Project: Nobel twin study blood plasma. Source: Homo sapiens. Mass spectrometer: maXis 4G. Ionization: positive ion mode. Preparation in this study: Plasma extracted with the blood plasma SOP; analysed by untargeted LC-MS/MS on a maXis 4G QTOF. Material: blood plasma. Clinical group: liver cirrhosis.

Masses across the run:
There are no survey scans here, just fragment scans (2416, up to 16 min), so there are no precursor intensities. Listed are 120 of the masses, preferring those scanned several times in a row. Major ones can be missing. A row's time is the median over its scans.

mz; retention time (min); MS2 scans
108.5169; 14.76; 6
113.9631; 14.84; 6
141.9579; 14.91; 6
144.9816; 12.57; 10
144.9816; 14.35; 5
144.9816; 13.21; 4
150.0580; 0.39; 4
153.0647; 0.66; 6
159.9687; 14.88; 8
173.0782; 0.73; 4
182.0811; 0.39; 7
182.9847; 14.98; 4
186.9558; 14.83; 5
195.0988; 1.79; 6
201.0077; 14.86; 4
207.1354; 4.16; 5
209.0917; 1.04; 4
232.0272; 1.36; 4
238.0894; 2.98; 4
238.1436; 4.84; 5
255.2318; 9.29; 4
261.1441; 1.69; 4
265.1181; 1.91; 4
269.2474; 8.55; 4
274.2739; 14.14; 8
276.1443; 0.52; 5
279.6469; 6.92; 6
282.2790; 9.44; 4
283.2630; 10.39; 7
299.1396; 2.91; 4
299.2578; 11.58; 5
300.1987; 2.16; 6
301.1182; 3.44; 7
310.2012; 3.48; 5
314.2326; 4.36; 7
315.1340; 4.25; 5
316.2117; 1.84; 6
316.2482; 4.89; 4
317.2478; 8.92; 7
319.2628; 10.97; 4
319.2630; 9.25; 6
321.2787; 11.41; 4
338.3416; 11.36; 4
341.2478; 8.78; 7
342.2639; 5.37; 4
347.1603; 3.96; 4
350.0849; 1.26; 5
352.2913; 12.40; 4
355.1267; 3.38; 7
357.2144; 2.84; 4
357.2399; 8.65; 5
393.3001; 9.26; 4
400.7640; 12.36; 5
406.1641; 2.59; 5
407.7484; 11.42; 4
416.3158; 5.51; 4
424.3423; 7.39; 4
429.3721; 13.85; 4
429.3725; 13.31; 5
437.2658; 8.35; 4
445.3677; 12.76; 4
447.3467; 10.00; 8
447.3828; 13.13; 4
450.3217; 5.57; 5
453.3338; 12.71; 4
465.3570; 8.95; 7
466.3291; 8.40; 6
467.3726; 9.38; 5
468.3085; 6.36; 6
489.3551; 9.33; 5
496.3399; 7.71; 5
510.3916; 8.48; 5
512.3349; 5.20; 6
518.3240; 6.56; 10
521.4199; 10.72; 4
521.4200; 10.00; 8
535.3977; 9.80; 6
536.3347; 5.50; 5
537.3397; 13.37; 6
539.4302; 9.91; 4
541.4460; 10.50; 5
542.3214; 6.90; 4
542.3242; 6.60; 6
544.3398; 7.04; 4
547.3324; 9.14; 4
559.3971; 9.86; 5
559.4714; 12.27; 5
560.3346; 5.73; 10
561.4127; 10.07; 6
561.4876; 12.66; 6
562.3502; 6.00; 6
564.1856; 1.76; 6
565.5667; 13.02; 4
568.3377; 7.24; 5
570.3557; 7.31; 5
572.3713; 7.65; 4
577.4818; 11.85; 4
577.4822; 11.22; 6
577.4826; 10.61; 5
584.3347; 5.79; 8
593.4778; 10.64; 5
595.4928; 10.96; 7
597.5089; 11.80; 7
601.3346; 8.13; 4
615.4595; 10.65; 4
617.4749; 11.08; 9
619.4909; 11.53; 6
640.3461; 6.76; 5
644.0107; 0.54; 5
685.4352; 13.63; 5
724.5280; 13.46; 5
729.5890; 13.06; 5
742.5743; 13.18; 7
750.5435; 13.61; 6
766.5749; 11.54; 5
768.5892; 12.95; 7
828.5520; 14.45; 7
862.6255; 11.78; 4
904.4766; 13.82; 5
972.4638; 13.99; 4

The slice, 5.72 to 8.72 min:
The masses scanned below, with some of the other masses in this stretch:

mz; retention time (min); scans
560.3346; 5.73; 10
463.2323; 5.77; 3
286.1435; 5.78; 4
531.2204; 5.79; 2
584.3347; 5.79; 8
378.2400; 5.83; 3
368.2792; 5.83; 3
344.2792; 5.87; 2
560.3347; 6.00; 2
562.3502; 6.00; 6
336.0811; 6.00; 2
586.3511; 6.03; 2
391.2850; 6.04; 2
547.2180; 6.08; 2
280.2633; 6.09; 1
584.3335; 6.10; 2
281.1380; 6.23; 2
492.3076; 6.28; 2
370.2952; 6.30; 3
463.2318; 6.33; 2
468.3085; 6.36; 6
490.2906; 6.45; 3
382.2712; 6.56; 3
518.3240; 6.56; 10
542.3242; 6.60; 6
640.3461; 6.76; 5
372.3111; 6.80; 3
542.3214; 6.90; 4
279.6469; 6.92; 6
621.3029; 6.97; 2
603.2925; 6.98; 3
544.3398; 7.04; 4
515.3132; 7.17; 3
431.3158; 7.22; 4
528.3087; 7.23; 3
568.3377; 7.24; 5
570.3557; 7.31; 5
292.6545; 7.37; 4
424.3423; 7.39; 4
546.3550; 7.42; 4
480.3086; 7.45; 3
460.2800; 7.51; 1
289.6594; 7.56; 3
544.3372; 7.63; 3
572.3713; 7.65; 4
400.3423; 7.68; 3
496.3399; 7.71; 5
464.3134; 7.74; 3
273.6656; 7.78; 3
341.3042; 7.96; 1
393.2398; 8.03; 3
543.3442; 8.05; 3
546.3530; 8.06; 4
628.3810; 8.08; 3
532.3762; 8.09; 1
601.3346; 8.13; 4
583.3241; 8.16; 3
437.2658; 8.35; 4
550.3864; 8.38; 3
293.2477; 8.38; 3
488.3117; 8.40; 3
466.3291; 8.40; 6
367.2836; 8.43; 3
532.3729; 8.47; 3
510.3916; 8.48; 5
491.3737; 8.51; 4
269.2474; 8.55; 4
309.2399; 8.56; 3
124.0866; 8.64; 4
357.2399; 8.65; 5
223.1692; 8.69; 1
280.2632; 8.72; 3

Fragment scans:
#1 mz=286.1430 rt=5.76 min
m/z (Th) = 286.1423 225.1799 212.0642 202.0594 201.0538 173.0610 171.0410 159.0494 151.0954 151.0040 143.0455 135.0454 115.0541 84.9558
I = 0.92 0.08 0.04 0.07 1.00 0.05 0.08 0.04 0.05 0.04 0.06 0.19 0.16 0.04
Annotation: Ion formula C17H20NO3+; adduct and structure open. (p = 1.00). Class: Benzodioxoles.
Peak assignments: 115.0541 = C9H7+; 201.0538 = C12H9O3+ (C5H11N lost); 286.1423 = C17H20NO3+ (precursor)

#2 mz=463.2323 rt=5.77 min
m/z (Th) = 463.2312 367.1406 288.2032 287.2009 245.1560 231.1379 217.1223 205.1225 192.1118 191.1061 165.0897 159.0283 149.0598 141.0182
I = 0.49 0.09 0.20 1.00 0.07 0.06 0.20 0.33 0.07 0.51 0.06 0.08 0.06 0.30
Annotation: Ion formula C25H35O8+; adduct and structure open. (p = 0.97).
Peak assignments: 141.0182 = C6H5O4+; 149.0598 = C9H9O2+; 159.0283 = C6H7O5+; 165.0897 = C10H13O2+; 191.1061 = C12H15O2+; 205.1225 = C13H17O2+; 217.1223 = C14H17O2+; 231.1379 = C15H19O2+; 287.2009 = C19H27O2+; 463.2312 = C25H35O8+ (precursor)

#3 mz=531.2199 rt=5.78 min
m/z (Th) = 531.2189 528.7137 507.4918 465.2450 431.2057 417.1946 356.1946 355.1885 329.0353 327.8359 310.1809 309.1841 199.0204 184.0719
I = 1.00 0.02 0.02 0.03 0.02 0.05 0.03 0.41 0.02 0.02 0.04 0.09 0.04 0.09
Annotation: Ion formula C26H36NaO10+; adduct and structure open. (p = 0.90).
Peak assignments: 199.0204 = C6H8NaO6+; 309.1841 = C21H25O2+; 431.2057 = C24H31O7+; 531.2189 = C26H36NaO10+ (precursor)

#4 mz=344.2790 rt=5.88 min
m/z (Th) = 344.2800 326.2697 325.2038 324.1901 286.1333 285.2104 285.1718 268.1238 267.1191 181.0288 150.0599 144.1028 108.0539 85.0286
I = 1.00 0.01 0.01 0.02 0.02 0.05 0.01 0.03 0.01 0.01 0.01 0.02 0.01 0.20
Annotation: Ion formula C19H38NO4+; adduct and structure open. (p = 0.99).
Peak assignments: 85.0286 = C4H5O2+; 344.2800 = C19H38NO4+ (precursor)

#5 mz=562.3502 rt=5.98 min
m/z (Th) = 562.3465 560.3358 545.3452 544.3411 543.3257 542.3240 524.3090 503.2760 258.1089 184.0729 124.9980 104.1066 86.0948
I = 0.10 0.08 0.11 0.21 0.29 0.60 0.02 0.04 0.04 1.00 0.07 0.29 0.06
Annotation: Probably PC 20:2, C28H52NO8P, as [M+H]+. (p = 0.77).
Peak assignments: 104.1066 = C5H14NO+; 184.0729 = C5H15NO4P+; 545.3452 = C28H52NO7P+•; 562.3465 = C28H53NO8P+ (precursor)

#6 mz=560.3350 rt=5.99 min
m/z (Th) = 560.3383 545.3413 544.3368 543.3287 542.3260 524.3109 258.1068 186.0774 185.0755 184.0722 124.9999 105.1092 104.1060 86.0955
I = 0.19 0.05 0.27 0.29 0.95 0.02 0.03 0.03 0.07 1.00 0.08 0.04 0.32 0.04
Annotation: Probably LPC 20:4;O, C28H50NO8P, as [M+H]+.

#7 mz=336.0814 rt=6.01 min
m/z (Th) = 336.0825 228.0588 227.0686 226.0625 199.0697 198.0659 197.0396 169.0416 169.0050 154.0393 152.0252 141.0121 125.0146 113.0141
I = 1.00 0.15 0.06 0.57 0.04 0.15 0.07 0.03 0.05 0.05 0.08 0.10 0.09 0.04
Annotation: C17H19ClNO2S+; most likely C17H18ClNO2S as [M+H]+. No structure assigned. (p = 0.88).
Peak assignments: 113.0141 = C6H6Cl+; 125.0146 = C7H6Cl+; 152.0252 = C8H7ClN+; 169.0050 = C8H6ClO2+; 169.0416 = C9H10ClO+; 197.0396 = C7H14ClO2S+; 226.0625 = C11H13ClNO2+; 336.0825 = C17H19ClNO2S+ (precursor)
Chance of each structure for C17H18ClNO2S [M+H]+: ethyl clopidogrel, CCOC(=O)C(c1ccccc1Cl)N1CCc2sccc2C1 0.39; CCOC(=O)C(c1ccccc1Cl)N1CCc2ccsc2C1 0.28; COC(=O)C(c1ccccc1CCl)N1CCc2sccc2C1 0.05; other 0.28

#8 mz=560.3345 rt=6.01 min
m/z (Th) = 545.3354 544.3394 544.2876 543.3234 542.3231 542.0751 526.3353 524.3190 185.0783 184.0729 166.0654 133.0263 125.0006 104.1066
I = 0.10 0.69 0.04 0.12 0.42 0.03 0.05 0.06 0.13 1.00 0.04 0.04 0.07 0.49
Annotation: Probably LPC 20:4;O, C28H50NO8P, as [M+H]+. (p = 0.78).
Peak assignments: 104.1066 = C5H14NO+; 166.0654 = C12H8N+; 184.0729 = C5H15NO4P+; 542.3231 = C28H49NO7P+ (H2O lost)

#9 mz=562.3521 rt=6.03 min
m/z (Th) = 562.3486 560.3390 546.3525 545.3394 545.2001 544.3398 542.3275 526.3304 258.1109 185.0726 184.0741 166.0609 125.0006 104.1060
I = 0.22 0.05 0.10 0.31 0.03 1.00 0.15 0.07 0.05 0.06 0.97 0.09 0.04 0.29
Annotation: Ion formula C28H53NO8P+; adduct and structure open. This scan alone may not settle the call.

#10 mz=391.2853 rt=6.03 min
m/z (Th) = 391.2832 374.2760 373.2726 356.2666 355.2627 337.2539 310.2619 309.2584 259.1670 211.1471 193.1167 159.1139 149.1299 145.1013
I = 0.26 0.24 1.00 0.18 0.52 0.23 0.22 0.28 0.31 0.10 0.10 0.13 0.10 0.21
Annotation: Ion formula C24H39O4+; adduct and structure open. This scan alone may not settle the call.

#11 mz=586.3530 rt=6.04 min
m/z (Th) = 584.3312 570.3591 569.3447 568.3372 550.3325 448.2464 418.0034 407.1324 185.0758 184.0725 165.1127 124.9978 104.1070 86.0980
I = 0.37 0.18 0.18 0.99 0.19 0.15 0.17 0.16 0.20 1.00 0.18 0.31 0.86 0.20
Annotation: A weak lead: PC 22:4, C30H52NO8P, [M+H]+. This scan alone may not settle the call. (p = 0.68).
Peak assignments: 104.1070 = C5H14NO+; 165.1127 = C7H17O4+; 184.0725 = C5H15NO4P+; 448.2464 = C21H39NO7P+; 568.3372 = C30H51NO7P+ (H2O lost); 569.3447 = C30H52NO7P+•

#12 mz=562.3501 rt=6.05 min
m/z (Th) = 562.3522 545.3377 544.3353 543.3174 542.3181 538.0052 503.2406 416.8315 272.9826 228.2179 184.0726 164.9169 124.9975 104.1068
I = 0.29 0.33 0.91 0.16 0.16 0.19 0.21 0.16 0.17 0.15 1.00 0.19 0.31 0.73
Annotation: A weak lead: PC 20:2, C28H52NO8P, [M+H]+.

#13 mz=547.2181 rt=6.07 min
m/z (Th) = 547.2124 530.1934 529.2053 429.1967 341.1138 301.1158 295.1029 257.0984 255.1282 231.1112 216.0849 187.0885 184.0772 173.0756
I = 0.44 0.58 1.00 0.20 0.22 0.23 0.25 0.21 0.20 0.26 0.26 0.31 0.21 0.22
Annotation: Neutral losses: H2O to 529.2053.

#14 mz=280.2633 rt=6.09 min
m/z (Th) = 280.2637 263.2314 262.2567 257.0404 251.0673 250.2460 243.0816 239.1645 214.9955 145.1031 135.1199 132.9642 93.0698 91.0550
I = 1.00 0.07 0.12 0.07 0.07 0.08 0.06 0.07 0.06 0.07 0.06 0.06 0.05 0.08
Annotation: Ion formula probably C18H34NO+.

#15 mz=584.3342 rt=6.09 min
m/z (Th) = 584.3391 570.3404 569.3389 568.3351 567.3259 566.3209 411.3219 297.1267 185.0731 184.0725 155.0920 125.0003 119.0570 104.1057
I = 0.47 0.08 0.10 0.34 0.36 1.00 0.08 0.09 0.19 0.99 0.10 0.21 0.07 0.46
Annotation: C30H51NO8P+; most likely C30H50NO8P as [M+H]+. No structure assigned. (p = 0.89).
Peak assignments: 125.0003 = C2H6O4P+; 184.0725 = C5H15NO4P+; 297.1267 = C22H17O+; 566.3209 = C30H49NO7P+ (H2O lost); 584.3391 = C30H51NO8P+ (precursor)

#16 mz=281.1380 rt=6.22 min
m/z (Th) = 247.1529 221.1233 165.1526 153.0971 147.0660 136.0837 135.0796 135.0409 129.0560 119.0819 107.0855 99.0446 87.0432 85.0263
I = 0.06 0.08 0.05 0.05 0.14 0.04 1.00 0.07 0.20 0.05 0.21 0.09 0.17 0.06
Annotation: Ion formula probably C15H21O5+. This scan alone may not settle the call. (p = 0.88).
Peak assignments: 87.0432 = C4H7O2+; 99.0446 = C5H7O2+; 107.0855 = C8H11+; 135.0796 = C9H11O+

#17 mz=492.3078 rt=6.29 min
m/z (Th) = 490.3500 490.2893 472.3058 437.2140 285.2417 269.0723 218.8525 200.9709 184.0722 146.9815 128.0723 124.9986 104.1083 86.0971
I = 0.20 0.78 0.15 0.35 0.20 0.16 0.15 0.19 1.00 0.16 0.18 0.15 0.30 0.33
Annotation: Probably LPC 16:2, C24H46NO7P, as [M+H]+.

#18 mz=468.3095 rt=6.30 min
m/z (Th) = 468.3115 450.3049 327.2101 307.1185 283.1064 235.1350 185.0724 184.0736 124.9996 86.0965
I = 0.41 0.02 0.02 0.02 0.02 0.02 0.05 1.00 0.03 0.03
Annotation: Ion formula C22H47NO7P+; adduct and structure open. This scan alone may not settle the call. (p = 0.97).
Peak assignments: 184.0736 = C5H15NO4P+; 468.3115 = C22H47NO7P+ (precursor)

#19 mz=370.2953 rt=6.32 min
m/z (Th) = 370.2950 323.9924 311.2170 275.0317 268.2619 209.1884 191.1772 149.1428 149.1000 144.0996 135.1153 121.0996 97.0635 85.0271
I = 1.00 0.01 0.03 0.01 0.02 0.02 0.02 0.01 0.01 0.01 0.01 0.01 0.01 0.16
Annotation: Ion formula C21H40NO4+; adduct and structure open. This scan alone may not settle the call.

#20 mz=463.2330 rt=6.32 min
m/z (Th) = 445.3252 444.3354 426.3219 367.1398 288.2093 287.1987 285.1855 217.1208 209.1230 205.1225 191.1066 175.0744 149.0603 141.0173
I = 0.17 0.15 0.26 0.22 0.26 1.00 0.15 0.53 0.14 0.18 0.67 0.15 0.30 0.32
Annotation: Ion formula probably C25H35O8+. (p = 0.55).
Peak assignments: 141.0173 = C6H5O4+; 149.0603 = C9H9O2+; 175.0744 = C11H11O2+; 191.1066 = C12H15O2+; 205.1225 = C13H17O2+; 217.1208 = C14H17O2+; 285.1855 = C19H25O2+; 287.1987 = C19H27O2+

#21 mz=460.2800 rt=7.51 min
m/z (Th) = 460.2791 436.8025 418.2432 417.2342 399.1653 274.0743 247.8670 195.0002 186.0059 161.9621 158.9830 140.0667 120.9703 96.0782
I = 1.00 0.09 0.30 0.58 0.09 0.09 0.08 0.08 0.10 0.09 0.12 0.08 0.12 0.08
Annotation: Ion formula probably C21H44NNaO6P+.

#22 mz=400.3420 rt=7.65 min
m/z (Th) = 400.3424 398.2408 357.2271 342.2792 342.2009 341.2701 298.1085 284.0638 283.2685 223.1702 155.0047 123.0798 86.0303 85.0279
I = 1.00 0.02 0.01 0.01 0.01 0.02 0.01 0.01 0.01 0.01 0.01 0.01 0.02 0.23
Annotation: Ion formula C23H46NO4+; adduct and structure open. (p = 1.00). Class: Fatty Acyls.
Peak assignments: 85.0279 = C4H5O2+; 123.0798 = C8H11O+; 400.3424 = C23H46NO4+ (precursor)

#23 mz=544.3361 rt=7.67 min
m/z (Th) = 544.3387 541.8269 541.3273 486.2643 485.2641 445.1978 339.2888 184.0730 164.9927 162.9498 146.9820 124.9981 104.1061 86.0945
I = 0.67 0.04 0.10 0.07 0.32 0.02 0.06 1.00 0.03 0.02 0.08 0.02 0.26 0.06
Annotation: Ion formula C26H52NNaO7P+; adduct and structure open. (p = 1.00).
Peak assignments: 104.1061 = C5H14NO+; 146.9820 = C2H5NaO4P+; 339.2888 = C21H39O3+; 485.2641 = C23H43NaO7P+ (C3H9N lost); 544.3387 = C26H52NNaO7P+ (precursor)

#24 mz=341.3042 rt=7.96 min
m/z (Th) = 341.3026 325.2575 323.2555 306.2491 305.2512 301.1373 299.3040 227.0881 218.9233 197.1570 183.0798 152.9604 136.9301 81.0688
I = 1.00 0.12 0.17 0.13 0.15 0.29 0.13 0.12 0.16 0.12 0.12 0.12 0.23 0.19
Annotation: Unknown.

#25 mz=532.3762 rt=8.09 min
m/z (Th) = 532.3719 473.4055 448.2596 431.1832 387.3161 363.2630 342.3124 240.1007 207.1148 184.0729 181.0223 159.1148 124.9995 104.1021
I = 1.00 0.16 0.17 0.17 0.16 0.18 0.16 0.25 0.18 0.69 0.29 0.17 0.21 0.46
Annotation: Ion formula probably C28H55NO6P+.

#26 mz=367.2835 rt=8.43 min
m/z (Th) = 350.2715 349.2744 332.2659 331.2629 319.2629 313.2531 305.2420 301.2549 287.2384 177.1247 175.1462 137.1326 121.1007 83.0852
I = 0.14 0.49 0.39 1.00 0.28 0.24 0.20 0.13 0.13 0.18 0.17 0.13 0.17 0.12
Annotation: Ion formula C22H39O4+; adduct and structure open. (p = 0.99).
Peak assignments: 83.0852 = C6H11+; 121.1007 = C9H13+; 137.1326 = C10H17+; 313.2531 = C22H33O+ (3 H2O lost); 319.2629 = C21H35O2+ (CH4O2 lost); 331.2629 = C22H35O2+ (2 H2O lost); 349.2744 = C22H37O3+ (H2O lost)

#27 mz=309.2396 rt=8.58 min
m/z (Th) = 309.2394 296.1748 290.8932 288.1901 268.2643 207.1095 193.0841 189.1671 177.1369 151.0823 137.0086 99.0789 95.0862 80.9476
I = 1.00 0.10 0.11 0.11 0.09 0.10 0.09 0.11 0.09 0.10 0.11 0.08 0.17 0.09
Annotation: No annotation.

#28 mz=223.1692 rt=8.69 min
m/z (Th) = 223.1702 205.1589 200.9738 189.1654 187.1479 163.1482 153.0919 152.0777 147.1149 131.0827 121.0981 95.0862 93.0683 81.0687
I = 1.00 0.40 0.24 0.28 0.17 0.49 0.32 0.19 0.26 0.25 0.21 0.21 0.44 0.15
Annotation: Ion formula C14H23O2+; adduct and structure open.

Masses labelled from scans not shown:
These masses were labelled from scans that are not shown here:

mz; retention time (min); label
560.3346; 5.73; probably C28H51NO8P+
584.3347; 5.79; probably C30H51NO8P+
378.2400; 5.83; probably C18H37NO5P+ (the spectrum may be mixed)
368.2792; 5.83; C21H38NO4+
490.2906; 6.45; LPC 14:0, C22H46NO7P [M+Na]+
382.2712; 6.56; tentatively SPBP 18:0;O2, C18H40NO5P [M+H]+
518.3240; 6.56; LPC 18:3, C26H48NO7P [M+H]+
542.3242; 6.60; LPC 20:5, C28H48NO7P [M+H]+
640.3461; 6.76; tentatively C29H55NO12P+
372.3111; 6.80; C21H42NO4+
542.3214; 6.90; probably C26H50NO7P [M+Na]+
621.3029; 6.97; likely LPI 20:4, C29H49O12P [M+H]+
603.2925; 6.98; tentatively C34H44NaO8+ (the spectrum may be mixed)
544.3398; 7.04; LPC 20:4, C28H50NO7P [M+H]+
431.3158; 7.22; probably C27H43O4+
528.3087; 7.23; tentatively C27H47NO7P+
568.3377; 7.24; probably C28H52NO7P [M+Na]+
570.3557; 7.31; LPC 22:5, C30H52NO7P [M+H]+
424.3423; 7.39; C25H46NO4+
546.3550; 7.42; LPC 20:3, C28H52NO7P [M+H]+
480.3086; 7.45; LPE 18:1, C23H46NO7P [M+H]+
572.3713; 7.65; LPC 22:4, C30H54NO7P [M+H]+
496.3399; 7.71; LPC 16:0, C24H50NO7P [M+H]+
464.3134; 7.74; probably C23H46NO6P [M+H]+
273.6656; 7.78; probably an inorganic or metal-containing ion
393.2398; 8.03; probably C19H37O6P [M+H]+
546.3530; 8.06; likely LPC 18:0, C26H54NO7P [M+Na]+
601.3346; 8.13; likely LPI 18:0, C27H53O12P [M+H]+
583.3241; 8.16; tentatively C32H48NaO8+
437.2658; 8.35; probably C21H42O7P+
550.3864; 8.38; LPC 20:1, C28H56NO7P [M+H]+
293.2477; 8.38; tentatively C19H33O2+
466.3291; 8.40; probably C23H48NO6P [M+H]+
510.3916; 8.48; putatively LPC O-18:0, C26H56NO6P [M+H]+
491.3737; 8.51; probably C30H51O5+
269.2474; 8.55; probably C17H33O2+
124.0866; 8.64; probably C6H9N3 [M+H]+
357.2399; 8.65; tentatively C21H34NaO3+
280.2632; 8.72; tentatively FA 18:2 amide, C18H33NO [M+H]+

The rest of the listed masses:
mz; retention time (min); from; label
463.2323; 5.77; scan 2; C25H35O8+
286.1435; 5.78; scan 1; C17H20NO3+
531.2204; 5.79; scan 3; C26H36NaO10+
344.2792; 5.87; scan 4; C19H38NO4+
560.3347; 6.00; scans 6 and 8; likely LPC 20:4;O, C28H50NO8P [M+H]+
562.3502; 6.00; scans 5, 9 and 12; likely PC 20:2, C28H52NO8P [M+H]+
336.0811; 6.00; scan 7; probably C17H18ClNO2S [M+H]+
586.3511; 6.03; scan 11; tentatively PC 22:4, C30H52NO8P [M+H]+
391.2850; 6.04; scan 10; probably C24H39O4+
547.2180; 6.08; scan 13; unknown
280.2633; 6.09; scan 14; tentatively C18H34NO+
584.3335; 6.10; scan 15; probably C30H50NO8P [M+H]+
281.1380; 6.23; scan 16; tentatively C15H21O5+
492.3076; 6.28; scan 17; likely LPC 16:2, C24H46NO7P [M+H]+
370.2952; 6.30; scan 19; probably C21H40NO4+
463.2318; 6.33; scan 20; tentatively C25H35O8+
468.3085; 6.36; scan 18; probably C22H47NO7P+
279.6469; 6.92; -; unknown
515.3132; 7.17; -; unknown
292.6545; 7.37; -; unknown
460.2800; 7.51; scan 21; tentatively C21H44NNaO6P+
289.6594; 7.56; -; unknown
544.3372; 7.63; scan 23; C26H52NNaO7P+
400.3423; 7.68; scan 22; C23H46NO4+
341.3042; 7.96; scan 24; unknown
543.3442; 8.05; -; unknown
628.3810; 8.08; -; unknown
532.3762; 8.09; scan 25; tentatively C28H55NO6P+
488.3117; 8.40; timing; probably [M+Na]+ of the molecule that gives 466.3291 (C23H48NO6P)
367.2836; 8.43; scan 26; C22H39O4+
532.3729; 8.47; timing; probably [M+Na]+ of the molecule that gives 510.3916 (putatively LPC O-18:0)
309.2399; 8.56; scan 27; unknown
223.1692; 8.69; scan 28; probably C14H23O2+

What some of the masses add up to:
- At 8.40 min, 2 masses probably come from one molecule, C23H48NO6P: 466.3291 [M+H]+ and 488.3117 [M+Na]+.
- At 8.48 min, 2 masses probably come from one molecule, putatively LPC O-18:0 (C26H56NO6P): 510.3916 [M+H]+ and 532.3729 [M+Na]+.